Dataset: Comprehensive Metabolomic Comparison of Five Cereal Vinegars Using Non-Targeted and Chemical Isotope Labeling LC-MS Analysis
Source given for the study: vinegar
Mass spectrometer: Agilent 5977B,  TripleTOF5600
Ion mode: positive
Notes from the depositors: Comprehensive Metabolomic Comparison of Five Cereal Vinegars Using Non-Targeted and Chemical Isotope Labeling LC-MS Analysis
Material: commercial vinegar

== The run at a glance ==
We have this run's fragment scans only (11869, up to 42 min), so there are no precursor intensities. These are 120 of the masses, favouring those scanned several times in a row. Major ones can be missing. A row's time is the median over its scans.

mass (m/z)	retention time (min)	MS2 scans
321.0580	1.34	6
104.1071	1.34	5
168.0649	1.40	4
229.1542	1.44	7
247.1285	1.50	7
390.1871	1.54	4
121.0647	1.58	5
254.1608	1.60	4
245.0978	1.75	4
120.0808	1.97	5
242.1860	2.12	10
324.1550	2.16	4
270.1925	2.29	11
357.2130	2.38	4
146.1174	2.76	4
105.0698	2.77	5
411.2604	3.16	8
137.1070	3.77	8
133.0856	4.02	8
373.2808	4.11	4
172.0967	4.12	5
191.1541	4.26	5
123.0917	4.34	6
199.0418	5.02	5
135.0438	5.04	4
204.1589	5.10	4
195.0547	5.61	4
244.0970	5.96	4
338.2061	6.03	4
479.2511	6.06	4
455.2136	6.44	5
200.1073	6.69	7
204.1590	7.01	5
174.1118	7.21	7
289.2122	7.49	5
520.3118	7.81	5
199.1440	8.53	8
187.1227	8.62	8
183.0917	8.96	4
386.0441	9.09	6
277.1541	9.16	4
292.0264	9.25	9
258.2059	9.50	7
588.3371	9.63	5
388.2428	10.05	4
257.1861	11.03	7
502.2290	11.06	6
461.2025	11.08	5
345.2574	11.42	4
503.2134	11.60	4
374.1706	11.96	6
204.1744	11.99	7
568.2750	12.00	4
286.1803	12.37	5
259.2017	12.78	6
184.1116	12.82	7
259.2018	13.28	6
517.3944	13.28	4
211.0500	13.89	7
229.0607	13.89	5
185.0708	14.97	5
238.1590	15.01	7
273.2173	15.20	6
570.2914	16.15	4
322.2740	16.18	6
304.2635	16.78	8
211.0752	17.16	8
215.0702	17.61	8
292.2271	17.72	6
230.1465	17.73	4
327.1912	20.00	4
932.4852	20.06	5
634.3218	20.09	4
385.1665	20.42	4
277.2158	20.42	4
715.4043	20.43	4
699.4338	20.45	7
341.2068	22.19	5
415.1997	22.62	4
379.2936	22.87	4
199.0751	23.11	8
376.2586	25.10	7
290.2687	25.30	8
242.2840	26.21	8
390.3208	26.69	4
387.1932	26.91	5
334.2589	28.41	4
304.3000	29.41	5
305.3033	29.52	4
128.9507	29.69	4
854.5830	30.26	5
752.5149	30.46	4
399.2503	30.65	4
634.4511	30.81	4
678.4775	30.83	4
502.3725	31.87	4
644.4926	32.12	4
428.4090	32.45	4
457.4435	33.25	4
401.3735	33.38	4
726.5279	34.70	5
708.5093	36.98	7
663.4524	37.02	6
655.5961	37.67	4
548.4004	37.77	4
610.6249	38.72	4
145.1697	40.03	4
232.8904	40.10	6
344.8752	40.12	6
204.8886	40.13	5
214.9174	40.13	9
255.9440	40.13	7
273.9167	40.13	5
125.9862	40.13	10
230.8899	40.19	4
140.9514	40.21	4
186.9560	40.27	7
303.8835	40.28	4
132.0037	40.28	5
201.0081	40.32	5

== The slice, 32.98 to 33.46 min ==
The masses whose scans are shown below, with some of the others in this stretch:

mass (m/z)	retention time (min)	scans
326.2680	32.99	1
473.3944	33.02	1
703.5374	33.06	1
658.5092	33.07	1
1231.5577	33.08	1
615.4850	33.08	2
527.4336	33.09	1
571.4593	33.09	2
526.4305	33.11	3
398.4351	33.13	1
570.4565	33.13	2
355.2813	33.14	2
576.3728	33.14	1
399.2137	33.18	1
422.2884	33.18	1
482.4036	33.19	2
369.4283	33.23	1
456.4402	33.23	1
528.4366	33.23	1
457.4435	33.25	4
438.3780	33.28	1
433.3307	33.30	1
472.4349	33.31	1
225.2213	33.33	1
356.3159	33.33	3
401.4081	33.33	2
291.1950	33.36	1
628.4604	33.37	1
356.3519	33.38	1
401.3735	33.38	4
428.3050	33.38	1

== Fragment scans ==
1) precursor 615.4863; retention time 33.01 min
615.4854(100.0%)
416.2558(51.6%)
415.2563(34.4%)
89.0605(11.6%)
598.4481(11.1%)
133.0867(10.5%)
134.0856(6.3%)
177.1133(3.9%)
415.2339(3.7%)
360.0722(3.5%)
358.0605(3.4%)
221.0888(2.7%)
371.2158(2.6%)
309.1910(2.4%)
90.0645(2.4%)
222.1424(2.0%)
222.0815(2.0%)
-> Tentative composition C31H68NO10+. The selected precursor is its M+1 isotope peak.

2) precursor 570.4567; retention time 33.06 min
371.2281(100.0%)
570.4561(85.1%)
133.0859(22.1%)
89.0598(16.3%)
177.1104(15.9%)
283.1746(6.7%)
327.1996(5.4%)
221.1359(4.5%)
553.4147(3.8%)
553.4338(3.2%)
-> C29H64NO9+; most likely C29H60O9 as [M+NH4]+. No structure assigned. Likely class: Organooxygen compounds.
Fragment ions: m/z 570.4561 C29H64NO9+ precursor | m/z 371.2281 C16H35O9+ loss of C13H29N | m/z 327.1996 C14H31O8+ | m/z 283.1746 C12H27O7+ | m/z 133.0859 C6H13O3+ | m/z 89.0598 C4H9O2+
Ranked candidates for C29H60O9 [M+NH4]+: CCCCCCCCCCCC(C)OCCOCCOCCOCCOCCOCCOCCOCCO: 23% | CCCCCCCCCCCCCOCCOCCOCCOCCOCCOCCOCCOCCO: 6% | CCCCCCC(CCCCCC)OCCOCCOCCOCCOCCOCCOCCOCCO (in silico): 3% | not listed: 68%

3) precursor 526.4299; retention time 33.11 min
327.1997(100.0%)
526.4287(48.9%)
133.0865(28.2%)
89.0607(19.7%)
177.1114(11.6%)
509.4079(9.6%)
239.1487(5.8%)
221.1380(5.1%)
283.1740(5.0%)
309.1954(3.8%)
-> C27H60NO8+; most likely C27H56O8 as [M+NH4]+. No structure assigned. Likely class: Organooxygen compounds.
Fragment ions: m/z 526.4287 C27H60NO8+ precursor | m/z 509.4079 C27H57O8+ loss of NH3 | m/z 327.1997 C14H31O8+ loss of C13H29N | m/z 283.1740 C12H27O7+ | m/z 239.1487 C10H23O6+

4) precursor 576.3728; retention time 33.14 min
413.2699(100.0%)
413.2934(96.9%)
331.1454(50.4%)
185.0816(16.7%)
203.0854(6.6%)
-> Ranked ion formulas (unconfirmed): C29H54NO10+ 0.29. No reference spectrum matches.

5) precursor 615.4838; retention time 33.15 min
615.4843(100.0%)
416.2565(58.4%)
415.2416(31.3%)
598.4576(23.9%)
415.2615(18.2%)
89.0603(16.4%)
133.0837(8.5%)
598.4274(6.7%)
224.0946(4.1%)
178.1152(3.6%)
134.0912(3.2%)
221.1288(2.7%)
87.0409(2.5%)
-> Neutral losses: NH3 to 598.4576. By mass alone: 89.0603 C4H9O2+. Possible markers: 89.0603 (polyethylene glycol unit). No formula scored well. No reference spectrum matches.

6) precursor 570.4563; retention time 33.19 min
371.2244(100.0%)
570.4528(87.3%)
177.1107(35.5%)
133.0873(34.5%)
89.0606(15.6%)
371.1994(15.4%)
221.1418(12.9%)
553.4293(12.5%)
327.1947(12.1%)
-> Tentative composition C29H64NO9+. This spectrum alone may not be enough to confirm it.

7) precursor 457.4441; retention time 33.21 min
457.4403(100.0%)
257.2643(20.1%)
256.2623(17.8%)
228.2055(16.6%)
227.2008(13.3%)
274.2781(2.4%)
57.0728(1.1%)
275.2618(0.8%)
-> Tentative composition C28H58NO3+. The selected precursor is its M+1 isotope peak.

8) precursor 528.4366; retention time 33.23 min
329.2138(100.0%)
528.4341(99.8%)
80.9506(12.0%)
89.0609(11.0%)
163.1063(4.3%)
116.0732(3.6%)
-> Tentative composition C27H60NO8+. The selected precursor is its M+2 isotope peak.

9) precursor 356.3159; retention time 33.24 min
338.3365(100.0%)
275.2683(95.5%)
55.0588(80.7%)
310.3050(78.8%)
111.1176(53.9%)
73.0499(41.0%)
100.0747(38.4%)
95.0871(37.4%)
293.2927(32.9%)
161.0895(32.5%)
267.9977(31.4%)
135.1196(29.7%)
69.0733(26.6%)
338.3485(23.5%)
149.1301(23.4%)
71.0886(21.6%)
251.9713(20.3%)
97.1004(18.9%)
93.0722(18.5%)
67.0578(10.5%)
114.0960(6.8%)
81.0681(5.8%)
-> Tentative composition C21H42NO3+. Some main peaks are unassigned, so the spectrum may be mixed.

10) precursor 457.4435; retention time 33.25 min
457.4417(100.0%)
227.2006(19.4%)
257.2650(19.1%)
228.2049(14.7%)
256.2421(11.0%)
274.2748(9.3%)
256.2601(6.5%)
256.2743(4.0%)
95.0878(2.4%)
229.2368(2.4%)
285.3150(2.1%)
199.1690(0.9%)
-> Tentative composition C28H58NO3+. The selected precursor is its M+1 isotope peak.

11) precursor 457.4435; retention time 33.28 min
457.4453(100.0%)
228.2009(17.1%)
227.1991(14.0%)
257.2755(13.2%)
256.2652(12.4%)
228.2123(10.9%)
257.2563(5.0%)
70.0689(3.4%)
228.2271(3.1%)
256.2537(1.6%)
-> Tentative composition C28H58NO3+. The selected precursor is its M+1 isotope peak.

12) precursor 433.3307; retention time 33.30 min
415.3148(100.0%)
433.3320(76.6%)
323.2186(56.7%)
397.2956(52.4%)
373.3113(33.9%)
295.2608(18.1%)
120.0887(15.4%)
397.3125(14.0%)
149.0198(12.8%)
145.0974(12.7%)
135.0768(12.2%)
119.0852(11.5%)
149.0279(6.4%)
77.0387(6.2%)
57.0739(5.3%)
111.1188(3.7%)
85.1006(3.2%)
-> Tentative composition C27H45O4+.

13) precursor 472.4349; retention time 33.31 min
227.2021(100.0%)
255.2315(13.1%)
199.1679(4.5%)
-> Tentatively 2-dodecanoyloxyethyl tetradecanoate, CCCCCCCCCCCCCC(=O)OCCOC(=O)CCCCCCCCCCC or a related isomer (C28H54O4, [M+NH4]+). Likely class: Fatty Acyls.
Fragment ions: m/z 255.2315 C16H31O2+ | m/z 227.2021 C14H27O2+ | m/z 199.1679 C12H23O2+

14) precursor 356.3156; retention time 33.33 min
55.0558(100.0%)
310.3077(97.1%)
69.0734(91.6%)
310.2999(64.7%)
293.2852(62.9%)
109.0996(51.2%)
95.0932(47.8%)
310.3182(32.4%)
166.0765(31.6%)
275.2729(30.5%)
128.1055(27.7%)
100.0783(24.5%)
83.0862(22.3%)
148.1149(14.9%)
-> The ion is C21H42NO3+. A better scan would help confirm this.

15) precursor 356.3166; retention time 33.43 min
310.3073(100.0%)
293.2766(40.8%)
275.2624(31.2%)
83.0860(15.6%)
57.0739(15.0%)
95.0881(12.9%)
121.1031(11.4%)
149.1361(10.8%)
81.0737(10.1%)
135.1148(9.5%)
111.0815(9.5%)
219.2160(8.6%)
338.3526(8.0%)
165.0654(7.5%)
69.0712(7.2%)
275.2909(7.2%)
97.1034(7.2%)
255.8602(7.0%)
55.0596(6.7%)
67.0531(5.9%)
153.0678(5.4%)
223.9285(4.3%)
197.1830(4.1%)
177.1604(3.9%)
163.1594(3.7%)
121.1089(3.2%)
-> The ion is C21H42NO3+.

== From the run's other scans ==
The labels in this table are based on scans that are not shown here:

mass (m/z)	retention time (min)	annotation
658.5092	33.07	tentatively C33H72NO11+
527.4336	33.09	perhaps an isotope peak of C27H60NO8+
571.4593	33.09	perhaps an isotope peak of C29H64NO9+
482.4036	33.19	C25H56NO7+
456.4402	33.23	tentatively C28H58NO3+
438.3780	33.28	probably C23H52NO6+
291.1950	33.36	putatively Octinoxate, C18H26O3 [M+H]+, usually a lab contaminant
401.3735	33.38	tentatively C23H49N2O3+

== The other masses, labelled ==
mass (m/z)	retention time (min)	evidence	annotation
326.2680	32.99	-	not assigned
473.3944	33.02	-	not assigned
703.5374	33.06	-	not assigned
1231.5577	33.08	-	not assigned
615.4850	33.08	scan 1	perhaps an isotope peak of C31H68NO10+
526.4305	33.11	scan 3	probably C27H56O8 [M+NH4]+
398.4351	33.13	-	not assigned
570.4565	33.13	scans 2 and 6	probably C29H60O9 [M+NH4]+
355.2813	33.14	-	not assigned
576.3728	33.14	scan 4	not assigned
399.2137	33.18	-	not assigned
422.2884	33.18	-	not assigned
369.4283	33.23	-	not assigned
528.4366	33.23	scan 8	perhaps an isotope peak of C27H60NO8+
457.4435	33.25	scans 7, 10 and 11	perhaps an isotope peak of C28H58NO3+
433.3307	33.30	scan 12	tentatively C27H45O4+
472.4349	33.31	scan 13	tentatively 2-dodecanoyloxyethyl tetradecanoate or an isomer, C28H54O4 [M+NH4]+
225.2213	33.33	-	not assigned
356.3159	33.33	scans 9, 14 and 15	tentatively C21H42NO3+ (the spectrum may be mixed)
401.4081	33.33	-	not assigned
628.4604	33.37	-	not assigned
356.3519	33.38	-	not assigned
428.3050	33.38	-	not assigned